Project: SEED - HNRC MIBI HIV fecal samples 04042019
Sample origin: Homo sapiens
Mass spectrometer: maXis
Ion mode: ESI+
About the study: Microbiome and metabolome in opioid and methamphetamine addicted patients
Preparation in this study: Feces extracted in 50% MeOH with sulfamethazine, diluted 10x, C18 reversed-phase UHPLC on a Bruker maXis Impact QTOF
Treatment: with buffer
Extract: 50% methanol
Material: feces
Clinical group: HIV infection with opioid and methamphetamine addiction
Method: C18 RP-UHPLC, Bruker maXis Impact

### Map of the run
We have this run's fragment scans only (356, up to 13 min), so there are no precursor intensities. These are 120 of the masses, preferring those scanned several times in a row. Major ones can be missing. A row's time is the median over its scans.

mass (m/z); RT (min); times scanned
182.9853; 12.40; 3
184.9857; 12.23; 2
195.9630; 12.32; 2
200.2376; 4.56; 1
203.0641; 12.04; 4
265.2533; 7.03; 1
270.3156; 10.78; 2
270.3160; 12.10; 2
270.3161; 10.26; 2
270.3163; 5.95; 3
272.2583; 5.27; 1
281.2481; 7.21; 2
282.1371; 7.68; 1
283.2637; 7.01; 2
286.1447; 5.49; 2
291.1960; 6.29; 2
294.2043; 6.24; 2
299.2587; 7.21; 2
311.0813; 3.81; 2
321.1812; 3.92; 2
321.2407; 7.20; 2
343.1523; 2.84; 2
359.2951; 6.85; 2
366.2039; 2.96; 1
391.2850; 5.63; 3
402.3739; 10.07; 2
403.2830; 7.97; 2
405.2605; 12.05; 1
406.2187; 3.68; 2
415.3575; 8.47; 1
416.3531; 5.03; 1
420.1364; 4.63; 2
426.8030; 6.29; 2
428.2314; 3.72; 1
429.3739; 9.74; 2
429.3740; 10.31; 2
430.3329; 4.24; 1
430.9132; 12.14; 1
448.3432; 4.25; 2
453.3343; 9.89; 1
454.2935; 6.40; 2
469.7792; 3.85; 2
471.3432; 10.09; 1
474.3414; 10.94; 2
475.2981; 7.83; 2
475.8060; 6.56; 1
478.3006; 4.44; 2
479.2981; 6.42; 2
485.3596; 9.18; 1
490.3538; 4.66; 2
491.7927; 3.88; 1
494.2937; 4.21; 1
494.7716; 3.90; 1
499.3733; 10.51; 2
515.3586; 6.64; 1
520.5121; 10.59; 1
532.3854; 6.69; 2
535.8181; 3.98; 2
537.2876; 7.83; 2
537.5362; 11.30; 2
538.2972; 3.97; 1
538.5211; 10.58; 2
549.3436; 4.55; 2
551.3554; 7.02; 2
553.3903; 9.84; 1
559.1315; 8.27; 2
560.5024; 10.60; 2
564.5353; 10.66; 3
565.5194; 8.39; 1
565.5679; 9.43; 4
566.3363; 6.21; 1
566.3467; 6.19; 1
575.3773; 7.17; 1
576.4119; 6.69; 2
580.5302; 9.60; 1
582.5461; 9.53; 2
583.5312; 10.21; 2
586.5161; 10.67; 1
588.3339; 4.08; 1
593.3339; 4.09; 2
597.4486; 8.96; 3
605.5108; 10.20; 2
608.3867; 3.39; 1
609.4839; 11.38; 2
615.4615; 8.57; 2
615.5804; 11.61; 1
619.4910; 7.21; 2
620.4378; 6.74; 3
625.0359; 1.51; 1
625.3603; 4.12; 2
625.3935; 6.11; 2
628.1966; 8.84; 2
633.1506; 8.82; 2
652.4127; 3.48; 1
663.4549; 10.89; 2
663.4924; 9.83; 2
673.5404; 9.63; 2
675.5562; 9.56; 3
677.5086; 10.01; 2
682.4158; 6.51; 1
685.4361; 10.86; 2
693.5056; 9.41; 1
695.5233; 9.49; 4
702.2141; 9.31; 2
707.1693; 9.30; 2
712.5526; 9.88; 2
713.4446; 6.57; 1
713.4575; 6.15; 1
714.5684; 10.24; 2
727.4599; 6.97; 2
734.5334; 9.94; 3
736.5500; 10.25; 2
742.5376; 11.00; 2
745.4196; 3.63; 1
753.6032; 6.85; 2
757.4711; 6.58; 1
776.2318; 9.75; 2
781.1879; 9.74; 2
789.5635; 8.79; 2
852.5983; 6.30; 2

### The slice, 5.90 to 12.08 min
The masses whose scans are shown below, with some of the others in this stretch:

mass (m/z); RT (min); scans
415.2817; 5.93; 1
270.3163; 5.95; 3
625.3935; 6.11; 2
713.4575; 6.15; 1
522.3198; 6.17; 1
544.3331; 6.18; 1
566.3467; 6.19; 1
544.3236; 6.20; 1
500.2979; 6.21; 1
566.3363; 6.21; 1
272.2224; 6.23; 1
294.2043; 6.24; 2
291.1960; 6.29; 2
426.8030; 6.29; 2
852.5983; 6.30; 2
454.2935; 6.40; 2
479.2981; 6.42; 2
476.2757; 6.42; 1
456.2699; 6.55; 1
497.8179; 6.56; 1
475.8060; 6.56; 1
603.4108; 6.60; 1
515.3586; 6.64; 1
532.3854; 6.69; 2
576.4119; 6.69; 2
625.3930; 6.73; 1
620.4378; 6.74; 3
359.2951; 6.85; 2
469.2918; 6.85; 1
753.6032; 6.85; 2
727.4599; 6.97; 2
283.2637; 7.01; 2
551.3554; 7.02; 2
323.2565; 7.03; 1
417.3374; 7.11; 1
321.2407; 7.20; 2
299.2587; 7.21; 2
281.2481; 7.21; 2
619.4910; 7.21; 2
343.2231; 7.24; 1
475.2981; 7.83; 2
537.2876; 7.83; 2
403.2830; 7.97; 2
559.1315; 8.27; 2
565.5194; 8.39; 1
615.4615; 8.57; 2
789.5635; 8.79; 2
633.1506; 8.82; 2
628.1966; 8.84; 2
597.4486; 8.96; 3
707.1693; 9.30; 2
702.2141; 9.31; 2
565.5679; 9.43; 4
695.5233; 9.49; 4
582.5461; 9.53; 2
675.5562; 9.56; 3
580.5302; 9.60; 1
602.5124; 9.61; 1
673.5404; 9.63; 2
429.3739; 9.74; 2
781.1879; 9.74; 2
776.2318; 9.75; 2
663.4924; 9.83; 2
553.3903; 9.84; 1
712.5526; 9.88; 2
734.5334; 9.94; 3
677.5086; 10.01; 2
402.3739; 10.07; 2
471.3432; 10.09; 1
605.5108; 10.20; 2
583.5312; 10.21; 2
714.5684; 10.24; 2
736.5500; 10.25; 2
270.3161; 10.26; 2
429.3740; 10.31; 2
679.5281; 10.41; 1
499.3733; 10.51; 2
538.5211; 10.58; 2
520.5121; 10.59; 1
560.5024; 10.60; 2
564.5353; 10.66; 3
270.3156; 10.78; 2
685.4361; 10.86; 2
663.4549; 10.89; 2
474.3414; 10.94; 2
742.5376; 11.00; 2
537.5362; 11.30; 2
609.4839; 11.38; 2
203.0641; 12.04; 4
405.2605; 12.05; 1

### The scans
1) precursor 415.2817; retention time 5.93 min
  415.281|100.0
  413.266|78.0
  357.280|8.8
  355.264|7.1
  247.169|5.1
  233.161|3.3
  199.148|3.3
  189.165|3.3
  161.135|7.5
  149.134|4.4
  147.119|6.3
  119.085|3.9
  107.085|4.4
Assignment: The ion is C24H40NaO4+.

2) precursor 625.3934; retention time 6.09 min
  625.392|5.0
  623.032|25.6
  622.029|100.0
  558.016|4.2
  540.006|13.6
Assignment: Best ion formula, uncertain: C34H57O10+. This spectrum alone may not be enough to confirm it. Much of the strong signal is not assigned to this ion.

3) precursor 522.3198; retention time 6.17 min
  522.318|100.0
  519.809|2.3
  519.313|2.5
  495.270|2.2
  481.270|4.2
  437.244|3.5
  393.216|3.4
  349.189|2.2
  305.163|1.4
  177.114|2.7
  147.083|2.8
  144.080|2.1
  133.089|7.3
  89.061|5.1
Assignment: Best ion formula, uncertain: C25H49NO8P+. This spectrum alone may not be enough to confirm it.

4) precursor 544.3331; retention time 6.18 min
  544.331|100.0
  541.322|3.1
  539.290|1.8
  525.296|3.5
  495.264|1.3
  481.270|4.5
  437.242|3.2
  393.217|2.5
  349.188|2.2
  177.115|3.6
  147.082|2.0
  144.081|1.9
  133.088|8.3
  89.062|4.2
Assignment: Best ion formula, uncertain: C24H50NO12+. This spectrum alone may not be enough to confirm it.

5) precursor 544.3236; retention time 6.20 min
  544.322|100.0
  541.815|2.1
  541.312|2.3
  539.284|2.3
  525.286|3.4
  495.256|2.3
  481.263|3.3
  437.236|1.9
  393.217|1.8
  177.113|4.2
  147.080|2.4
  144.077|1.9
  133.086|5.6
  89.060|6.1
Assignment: Fragments with one fitting formula: 144.077 C5H10N3O2+, 133.086 C6H13O3+, 89.060 C4H9O2+.

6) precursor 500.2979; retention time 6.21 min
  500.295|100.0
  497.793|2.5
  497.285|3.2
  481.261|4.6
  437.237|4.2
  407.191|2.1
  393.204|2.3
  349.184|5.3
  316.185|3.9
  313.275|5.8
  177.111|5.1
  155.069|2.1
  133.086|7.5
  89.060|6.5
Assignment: Fragments with one fitting formula: 133.086 C6H13O3+, 89.060 C4H9O2+.

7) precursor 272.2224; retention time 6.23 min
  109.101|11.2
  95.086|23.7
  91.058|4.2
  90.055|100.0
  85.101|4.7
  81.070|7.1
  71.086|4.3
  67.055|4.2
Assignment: Level 2: C15H29NO3 | [M+H]+ | CCCCCCCCCCCC(=O)NC(C)C(=O)O Could also be N-Dodecanoyl-N-methylglycine.
Peaks: 81.070: C6H9+ | 85.101: C6H13+ | 90.055: C3H8NO2+ | 95.086: C7H11+ | 109.101: C8H13+

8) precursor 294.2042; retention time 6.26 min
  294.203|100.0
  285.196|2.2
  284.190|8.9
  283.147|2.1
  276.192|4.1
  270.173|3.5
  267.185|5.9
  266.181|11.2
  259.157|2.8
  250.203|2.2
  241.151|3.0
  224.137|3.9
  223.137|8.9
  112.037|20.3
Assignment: Elutes with scan 7, and the two masses fit one molecule, C15H29NO3, as [M+H]+ there and [M+Na]+ here. Going by this scan only: Likely N-Dodecanoyl-N-methylglycine, CCCCCCCCCCCC(=O)N(C)CC(=O)O or a close isomer (C15H29NO3, [M+Na]+).

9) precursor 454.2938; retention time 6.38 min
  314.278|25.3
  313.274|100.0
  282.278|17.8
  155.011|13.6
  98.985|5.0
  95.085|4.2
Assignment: [M+H]+ of LPE 16:0, C21H44NO7P (rule-based lipid annotation).
Peaks: 95.085: C7H11+ | 98.985: H4O4P+ | 155.011: C3H8O5P+ | 313.274: C19H37O3+

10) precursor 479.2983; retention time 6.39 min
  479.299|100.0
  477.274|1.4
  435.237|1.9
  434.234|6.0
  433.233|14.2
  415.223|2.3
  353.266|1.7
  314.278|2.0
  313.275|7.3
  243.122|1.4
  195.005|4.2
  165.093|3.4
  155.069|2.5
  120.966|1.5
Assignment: Best ion formula, uncertain: C25H44NaO7+. Another ion of the same compound would help confirm this.

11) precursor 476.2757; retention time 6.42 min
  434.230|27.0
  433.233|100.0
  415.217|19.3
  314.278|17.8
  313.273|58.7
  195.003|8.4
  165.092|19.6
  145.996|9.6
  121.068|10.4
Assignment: Comes out with scan 9, and together they fit one molecule, C21H44NO7P, as [M+H]+ there and [M+Na]+ here. Tentatively the lipid LPE 16:0 (C21H44NO7P, [M+Na]+).
Peaks: 195.003: C3H9NaO6P+ | 313.273: C19H37O3+ | 433.233: C19H39NaO7P+

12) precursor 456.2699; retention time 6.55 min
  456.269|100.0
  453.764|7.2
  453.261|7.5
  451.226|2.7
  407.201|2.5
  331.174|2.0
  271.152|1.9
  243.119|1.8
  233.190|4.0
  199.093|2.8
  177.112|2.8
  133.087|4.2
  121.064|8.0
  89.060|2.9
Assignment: Fragments with one fitting formula: 89.060 C4H9O2+.

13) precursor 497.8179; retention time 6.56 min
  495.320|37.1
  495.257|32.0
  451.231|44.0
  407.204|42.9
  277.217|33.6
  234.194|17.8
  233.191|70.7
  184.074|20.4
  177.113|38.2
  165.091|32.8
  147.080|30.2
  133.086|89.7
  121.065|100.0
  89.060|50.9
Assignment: Fragments with one fitting formula: 165.091 C10H13O2+, 121.065 C8H9O+, 89.060 C4H9O2+.

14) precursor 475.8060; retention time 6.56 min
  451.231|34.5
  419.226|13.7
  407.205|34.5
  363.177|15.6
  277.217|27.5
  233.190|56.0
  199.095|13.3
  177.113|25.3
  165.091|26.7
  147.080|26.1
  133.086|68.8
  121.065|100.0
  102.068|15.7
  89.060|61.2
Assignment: Fragments with one fitting formula: 133.086 C6H13O3+, 121.065 C8H9O+, 89.060 C4H9O2+.

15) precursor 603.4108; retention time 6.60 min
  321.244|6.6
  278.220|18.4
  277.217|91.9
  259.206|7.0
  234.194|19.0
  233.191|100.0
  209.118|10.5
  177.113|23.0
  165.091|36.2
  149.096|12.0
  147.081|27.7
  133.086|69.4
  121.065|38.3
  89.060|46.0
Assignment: [M+H]+ of C32H58O10; best candidate, uncertain: Igepal CA, CC(C)(C)CC(C)(C)c1ccc(OCCOCCOCCOCCOCCOCCOCCOCCOCCO)cc1. Likely class: Benzene and substituted derivatives.
Peaks: 89.060: C4H9O2+ | 121.065: C8H9O+ | 133.086: C6H13O3+ | 147.081: C10H11O+ | 149.096: C10H13O+ | 165.091: C10H13O2+ | 177.113: C8H17O4+ | 209.118: C12H17O3+ | 233.191: C16H25O+ | 259.206: C18H27O+ | 277.217: C18H29O2+ | 321.244: C20H33O3+
Possible structures for C32H58O10 [M+H]+ (probability): Igepal CA, CC(C)(C)CC(C)(C)c1ccc(OCCOCCOCCOCCOCCOCCOCCOCCOCCO)cc1 (0.55) | something else (0.45)

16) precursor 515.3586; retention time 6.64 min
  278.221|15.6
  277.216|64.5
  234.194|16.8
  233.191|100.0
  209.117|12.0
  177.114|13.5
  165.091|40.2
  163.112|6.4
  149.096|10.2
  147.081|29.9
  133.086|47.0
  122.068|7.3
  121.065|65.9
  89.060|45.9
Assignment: [M+H]+ of C28H50O8; best candidate, uncertain: CC(C)(C)CC(C)(C)c1ccc(OCCOCCOCCOCCOCCOCCOCCO)cc1.
Peaks: 121.065: C8H9O+ | 147.081: C10H11O+ | 149.096: C10H13O+ | 163.112: C11H15O+ | 165.091: C10H13O2+ | 209.117: C12H17O3+ | 233.191: C16H25O+ | 277.216: C18H29O2+
Possible structures for C28H50O8 [M+H]+ (probability): CC(C)(C)CC(C)(C)c1ccc(OCCOCCOCCOCCOCCOCCOCCO)cc1 (0.64) | CCCCCCCCc1ccc(OCCOCCOCCOCCOCCOCCOCCO)cc1 (0.03) | something else (0.33)

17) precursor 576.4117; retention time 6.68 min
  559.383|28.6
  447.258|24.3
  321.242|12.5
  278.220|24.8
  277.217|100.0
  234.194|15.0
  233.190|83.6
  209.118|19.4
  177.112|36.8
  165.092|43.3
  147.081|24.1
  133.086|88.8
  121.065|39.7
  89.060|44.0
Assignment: [M+NH4]+ of C30H54O9; best candidate, uncertain: Anapoe-X-114, CC(C)(C)CC(C)(C)c1ccc(OCCOCCOCCOCCOCCOCCOCCOCCO)cc1.
Peaks: 89.060: C4H9O2+ | 121.065: C8H9O+ | 133.086: C6H13O3+ | 147.081: C10H11O+ | 165.092: C10H13O2+ | 177.112: C8H17O4+ | 209.118: C12H17O3+ | 233.190: C16H25O+ | 277.217: C18H29O2+ | 447.258: C22H39O9+ | 559.383: C30H55O9+
Possible structures for C30H54O9 [M+NH4]+ (probability): Anapoe-X-114, CC(C)(C)CC(C)(C)c1ccc(OCCOCCOCCOCCOCCOCCOCCOCCO)cc1 (0.51) | CCCCCCCCc1ccc(OCCOCCOCCOCCOCCOCCOCCOCCO)cc1 (0.11) | something else (0.38)

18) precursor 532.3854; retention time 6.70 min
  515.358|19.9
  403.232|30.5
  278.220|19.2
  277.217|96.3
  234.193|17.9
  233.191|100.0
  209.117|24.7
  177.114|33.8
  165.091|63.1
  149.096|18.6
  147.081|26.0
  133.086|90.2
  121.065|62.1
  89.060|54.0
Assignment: Comes out with scan 16, and the two masses fit one molecule, C28H50O8, as [M+H]+ there and [M+NH4]+ here. [M+NH4]+ of C28H50O8, probably CC(C)(C)CC(C)(C)c1ccc(OCCOCCOCCOCCOCCOCCOCCO)cc1. Likely class: Benzene and substituted derivatives.
Peaks: 121.065: C8H9O+ | 147.081: C10H11O+ | 149.096: C10H13O+ | 165.091: C10H13O2+ | 209.117: C12H17O3+ | 233.191: C16H25O+ | 277.217: C18H29O2+ | 403.232: C20H35O8+ | 515.358: C28H51O8+
Possible structures for C28H50O8 [M+NH4]+ (probability): CC(C)(C)CC(C)(C)c1ccc(OCCOCCOCCOCCOCCOCCOCCO)cc1 (0.76) | something else (0.24)

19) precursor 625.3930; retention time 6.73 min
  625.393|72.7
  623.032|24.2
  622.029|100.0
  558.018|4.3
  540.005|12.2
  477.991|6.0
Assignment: The ion is C32H58NaO10+. Another ion of the same compound would help confirm this. Much of the strong signal is not assigned to this ion.

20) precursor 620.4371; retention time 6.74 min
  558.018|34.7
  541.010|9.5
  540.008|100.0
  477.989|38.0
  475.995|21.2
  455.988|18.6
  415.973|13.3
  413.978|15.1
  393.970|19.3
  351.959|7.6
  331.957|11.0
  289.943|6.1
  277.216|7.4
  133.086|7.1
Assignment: The ion is C32H62NO10+. A better scan would help confirm this. Much of the strong signal is not assigned to this ion.

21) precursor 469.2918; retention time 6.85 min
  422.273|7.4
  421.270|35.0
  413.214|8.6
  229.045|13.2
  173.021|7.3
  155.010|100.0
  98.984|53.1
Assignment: Tentatively the lipid LPG O-16:1 (C22H45O8P, [M+H]+).
Peaks: 98.984: H4O4P+ | 155.010: C3H8O5P+ | 173.021: C3H10O6P+

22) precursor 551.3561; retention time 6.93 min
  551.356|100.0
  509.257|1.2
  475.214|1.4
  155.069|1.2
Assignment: Best ion formula, uncertain: C29H52NaO8+. A better scan would help confirm this.

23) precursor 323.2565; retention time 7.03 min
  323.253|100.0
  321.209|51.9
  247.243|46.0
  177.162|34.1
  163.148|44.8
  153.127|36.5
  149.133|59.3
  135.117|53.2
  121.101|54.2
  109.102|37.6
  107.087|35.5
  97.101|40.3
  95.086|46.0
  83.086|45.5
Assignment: Fragments with one fitting formula: 163.148 C12H19+, 153.127 C10H17O+, 149.133 C11H17+, 135.117 C10H15+, 121.101 C9H13+, 109.102 C8H13+, 97.101 C7H13+, 95.086 C7H11+, 83.086 C6H11+.

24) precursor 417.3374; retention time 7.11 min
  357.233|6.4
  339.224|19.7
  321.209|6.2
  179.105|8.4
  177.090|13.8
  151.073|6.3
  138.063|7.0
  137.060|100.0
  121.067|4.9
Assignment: Best ion formula, uncertain: C27H45O3+. A better scan would help confirm this.
Peaks: 137.060: C8H9O2+

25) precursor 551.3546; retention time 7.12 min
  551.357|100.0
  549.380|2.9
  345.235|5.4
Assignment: Best ion formula, uncertain: C29H52NaO8+. A better scan would help confirm this.

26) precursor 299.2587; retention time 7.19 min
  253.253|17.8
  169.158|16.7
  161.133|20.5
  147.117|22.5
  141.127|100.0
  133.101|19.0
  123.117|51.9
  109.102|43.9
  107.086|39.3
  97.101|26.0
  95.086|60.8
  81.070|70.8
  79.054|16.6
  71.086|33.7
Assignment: [M+H]+ of C18H34O3; best candidate, uncertain: 10-Oxooctadecanoic acid, CCCCCCCCC(=O)CCCCCCCCC(=O)O. Likely class: Fatty Acyls.
Peaks: 71.086: C5H11+ | 79.054: C6H7+ | 81.070: C6H9+ | 95.086: C7H11+ | 97.101: C7H13+ | 107.086: C8H11+ | 109.102: C8H13+ | 123.117: C9H15+ | 133.101: C10H13+ | 141.127: C9H17O+ | 147.117: C11H15+ | 161.133: C12H17+ | 169.158: C11H21O+ | 253.253: C17H33O+
Possible structures for C18H34O3 [M+H]+ (probability): 10-Oxooctadecanoic acid, CCCCCCCCC(=O)CCCCCCCCC(=O)O (0.65) | something else (0.35)

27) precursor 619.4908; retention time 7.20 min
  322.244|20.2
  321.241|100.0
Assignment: Appears at about the same time as scan 26, and the two masses fit one molecule, C18H34O3, as [M+H]+ there and [2M+Na]+ here. That would make the ion C36H68NaO6+.
Peaks: 321.241: C18H34NaO3+

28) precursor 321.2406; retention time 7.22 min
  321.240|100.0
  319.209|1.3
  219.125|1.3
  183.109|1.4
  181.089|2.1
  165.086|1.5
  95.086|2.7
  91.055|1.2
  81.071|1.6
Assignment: Comes out with scan 26, and together they fit one molecule, C18H34O3, as [M+H]+ there and [M+Na]+ here. That would make the ion C18H34NaO3+.

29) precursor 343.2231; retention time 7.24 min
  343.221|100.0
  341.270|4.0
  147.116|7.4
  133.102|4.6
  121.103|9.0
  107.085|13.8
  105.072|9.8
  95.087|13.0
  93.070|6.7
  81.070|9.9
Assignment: Elutes with scan 26, and the two masses fit one molecule, C18H34O3, as [M+H]+ there and [M+2Na-H]+ here. Without that clue: Best ion formula, uncertain: C17H31N2O5+.

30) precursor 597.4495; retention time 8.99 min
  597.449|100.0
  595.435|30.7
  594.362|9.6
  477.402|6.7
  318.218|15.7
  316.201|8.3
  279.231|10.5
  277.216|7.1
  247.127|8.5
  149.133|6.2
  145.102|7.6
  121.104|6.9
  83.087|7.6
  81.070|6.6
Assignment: Best ion formula, uncertain: C36H62NaO5+. Another ion of the same compound would help confirm this.

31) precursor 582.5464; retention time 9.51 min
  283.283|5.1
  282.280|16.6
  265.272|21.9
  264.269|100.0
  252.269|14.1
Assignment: Tentatively the lipid Cer 36:1;O3 (C36H71NO4, [M+H]+).
Peaks: 252.269: C17H34N+ | 264.269: C18H34N+ | 282.280: C18H36NO+

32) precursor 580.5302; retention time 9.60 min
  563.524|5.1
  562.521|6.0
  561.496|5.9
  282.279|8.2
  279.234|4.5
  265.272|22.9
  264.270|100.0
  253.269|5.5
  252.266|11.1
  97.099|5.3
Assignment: Candidate ion formulas, none certain: C36H70NO4+ 0.91. If right, neutral C36H69NO4, [M+H]+. If C36H70NO4+: fragment formulas: 562.521 C36H68NO3+, 282.279 C18H36NO+, 264.270 C18H34N+. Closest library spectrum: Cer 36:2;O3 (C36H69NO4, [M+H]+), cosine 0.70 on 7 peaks; too weak to name it.

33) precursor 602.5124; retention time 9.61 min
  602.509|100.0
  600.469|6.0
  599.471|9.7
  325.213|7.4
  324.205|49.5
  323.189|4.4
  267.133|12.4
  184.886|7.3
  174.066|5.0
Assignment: Probably Cer 36:2;O3, C36H69NO4, as [M+Na]+. Another ion of the same compound would help confirm this.

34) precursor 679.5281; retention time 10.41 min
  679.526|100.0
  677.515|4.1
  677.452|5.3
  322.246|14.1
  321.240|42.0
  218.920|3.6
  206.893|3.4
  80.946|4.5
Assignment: Likely formula C42H72O5 ([M+Na]+, ion C42H72NaO5+).
Peaks: 321.240: C18H34NaO3+ | 679.526: C42H72NaO5+ precursor
Possible structures for C42H72O5 [M+Na]+ (probability): CCCCCCC(O)CC=CCCCCCCCC(=O)OC1CCC2(C)C(CCC3C2CCC2(C)C(C(C)CCC(=O)O)CCC32)C1 (in silico) (0.12) | CCCCCCC(O)CC=CCCCCCCCC(=O)OC1CC2C(CCC3CCCCC32C)C2CCC(C(C)CCC(=O)O)C12C (in silico) (0.06) | something else (0.82)

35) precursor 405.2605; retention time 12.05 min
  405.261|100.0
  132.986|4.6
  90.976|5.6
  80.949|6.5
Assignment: Best ion formula, uncertain: C22H38NaO5+. A better scan would help confirm this.

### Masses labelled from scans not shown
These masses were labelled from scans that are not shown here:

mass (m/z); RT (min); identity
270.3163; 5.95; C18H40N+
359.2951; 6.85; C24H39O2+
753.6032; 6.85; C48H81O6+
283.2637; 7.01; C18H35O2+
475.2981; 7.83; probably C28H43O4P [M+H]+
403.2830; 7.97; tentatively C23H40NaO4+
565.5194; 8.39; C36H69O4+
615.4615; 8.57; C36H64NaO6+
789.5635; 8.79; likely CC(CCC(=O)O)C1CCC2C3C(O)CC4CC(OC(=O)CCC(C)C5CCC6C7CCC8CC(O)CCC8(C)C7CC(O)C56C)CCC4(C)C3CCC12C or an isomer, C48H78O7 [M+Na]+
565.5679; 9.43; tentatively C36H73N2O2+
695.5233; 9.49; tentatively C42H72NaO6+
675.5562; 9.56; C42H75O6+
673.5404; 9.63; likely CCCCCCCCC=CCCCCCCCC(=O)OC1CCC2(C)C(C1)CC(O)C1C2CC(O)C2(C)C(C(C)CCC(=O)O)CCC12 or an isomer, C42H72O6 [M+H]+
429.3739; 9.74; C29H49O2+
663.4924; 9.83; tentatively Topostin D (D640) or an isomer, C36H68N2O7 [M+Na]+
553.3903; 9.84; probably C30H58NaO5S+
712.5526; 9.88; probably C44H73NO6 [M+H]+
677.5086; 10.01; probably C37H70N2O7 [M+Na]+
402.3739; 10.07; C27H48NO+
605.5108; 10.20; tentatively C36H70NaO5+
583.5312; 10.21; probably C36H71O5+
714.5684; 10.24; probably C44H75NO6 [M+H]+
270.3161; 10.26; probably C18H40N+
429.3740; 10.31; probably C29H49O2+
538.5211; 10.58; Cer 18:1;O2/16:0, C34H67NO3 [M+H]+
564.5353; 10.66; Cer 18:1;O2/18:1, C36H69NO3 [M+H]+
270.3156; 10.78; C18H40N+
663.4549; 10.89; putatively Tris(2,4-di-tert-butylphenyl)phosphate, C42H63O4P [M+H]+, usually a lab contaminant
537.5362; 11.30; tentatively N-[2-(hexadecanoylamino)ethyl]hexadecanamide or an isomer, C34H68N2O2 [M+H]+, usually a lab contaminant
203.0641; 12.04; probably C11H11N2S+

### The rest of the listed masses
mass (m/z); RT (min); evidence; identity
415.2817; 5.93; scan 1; probably C24H40NaO4+
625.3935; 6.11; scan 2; tentatively C34H57O10+ (the spectrum may be mixed)
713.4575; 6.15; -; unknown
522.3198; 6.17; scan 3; tentatively C25H49NO8P+
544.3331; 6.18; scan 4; tentatively C24H50NO12+
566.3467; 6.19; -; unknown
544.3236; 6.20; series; probably an ethoxylated polymer, one of a series 44.026 Da apart in neutral mass
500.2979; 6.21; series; probably an ethoxylated polymer, one of a series 44.026 Da apart in neutral mass
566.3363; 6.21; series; probably an ethoxylated polymer, one of a series 44.026 Da apart in neutral mass
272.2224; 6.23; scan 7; putatively CCCCCCCCCCCC(=O)NC(C)C(=O)O or an isomer, C15H29NO3 [M+H]+
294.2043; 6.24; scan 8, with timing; likely N-Dodecanoyl-N-methylglycine or an isomer, C15H29NO3 [M+Na]+, usually a lab contaminant, though it may just be [M+Na]+ of the molecule that gives 272.2224 (putatively CCCCCCCCCCCC(=O)NC(C)C(=O)O or an isomer)
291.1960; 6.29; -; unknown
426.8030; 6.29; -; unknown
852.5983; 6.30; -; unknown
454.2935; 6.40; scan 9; LPE 16:0, C21H44NO7P [M+H]+
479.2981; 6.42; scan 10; tentatively C25H44NaO7+
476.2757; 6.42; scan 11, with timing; probably [M+Na]+ of the molecule that gives 454.2935 (LPE 16:0)
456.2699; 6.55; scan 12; unknown
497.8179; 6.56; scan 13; unknown
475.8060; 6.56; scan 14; unknown
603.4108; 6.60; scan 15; tentatively Igepal CA, C32H58O10 [M+H]+, usually a lab contaminant
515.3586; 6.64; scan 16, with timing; probably [M+H]+ of the molecule that gives 532.3854 (C28H50O8), usually a lab contaminant
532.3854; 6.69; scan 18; likely CC(C)(C)CC(C)(C)c1ccc(OCCOCCOCCOCCOCCOCCOCCO)cc1, C28H50O8 [M+NH4]+, usually a lab contaminant
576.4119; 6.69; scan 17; tentatively Anapoe-X-114, C30H54O9 [M+NH4]+, usually a lab contaminant
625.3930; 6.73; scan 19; probably C32H58NaO10+ (the spectrum may be mixed)
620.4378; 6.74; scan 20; probably C32H62NO10+ (the spectrum may be mixed)
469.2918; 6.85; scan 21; tentatively LPG O-16:1, C22H45O8P [M+H]+
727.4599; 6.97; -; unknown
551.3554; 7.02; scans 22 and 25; tentatively C29H52NaO8+
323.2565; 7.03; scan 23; unknown
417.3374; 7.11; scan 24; tentatively C27H45O3+
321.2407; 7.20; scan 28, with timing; probably [M+Na]+ of the molecule that gives 299.2587 (tentatively 10-Oxooctadecanoic acid)
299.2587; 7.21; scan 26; tentatively 10-Oxooctadecanoic acid, C18H34O3 [M+H]+
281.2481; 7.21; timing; probably [M+H-H2O]+ of the molecule that gives 299.2587 (tentatively 10-Oxooctadecanoic acid)
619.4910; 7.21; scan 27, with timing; probably [2M+Na]+ of the molecule that gives 299.2587 (tentatively 10-Oxooctadecanoic acid)
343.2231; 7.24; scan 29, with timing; tentatively C17H31N2O5+, though it may just be [M+2Na-H]+ of the molecule that gives 299.2587 (tentatively 10-Oxooctadecanoic acid)
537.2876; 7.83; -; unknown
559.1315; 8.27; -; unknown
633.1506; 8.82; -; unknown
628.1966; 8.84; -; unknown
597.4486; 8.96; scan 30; tentatively C36H62NaO5+
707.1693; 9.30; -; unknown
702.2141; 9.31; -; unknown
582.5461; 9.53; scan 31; tentatively Cer 36:1;O3, C36H71NO4 [M+H]+
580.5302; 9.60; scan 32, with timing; probably [M+H]+ of the molecule that gives 602.5124 (likely Cer 36:2;O3)
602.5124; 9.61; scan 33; likely Cer 36:2;O3, C36H69NO4 [M+Na]+
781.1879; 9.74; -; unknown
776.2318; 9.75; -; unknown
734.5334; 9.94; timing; probably [M+Na]+ of the molecule that gives 712.5526 (C44H73NO6)
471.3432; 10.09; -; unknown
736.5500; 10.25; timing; probably [M+Na]+ of the molecule that gives 714.5684 (C44H75NO6)
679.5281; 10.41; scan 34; probably C42H72O5 [M+Na]+
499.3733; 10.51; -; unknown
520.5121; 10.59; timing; probably [M+H-H2O]+ of the molecule that gives 538.5211 (Cer 18:1;O2/16:0)
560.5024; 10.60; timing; probably [M+Na]+ of the molecule that gives 538.5211 (Cer 18:1;O2/16:0)
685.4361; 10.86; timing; probably [M+Na]+ of the molecule that gives 663.4549 (putatively Tris(2,4-di-tert-butylphenyl)phosphate), usually a lab contaminant
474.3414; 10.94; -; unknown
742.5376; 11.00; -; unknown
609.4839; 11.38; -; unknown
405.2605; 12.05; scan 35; tentatively C22H38NaO5+

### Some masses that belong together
- At 6.40 min, 2 masses probably come from one molecule, LPE 16:0 (C21H44NO7P): 454.2935 [M+H]+ and 476.2757 [M+Na]+.
- At 6.69 min, 2 masses probably come from one molecule, likely CC(C)(C)CC(C)(C)c1ccc(OCCOCCOCCOCCOCCOCCOCCO)cc1 (C28H50O8), usually a lab contaminant: 532.3854 [M+NH4]+ and 515.3586 [M+H]+.
- At 7.21 min, 4 masses probably come from one molecule, tentatively 10-Oxooctadecanoic acid (C18H34O3): 299.2587 [M+H]+, 321.2407 [M+Na]+, 281.2481 [M+H-H2O]+ and 619.4910 [2M+Na]+.
- At 9.61 min, 2 masses probably come from one molecule, likely Cer 36:2;O3 (C36H69NO4): 602.5124 [M+Na]+ and 580.5302 [M+H]+.
- At 9.88 min, 2 masses probably come from one molecule, C44H73NO6: 712.5526 [M+H]+ and 734.5334 [M+Na]+.
- At 10.24 min, 2 masses probably come from one molecule, C44H75NO6: 714.5684 [M+H]+ and 736.5500 [M+Na]+.
- At 10.58 min, 3 masses probably come from one molecule, Cer 18:1;O2/16:0 (C34H67NO3): 538.5211 [M+H]+, 560.5024 [M+Na]+ and 520.5121 [M+H-H2O]+.
- At 10.89 min, 2 masses probably come from one molecule, putatively Tris(2,4-di-tert-butylphenyl)phosphate (C42H63O4P), usually a lab contaminant: 663.4549 [M+H]+ and 685.4361 [M+Na]+.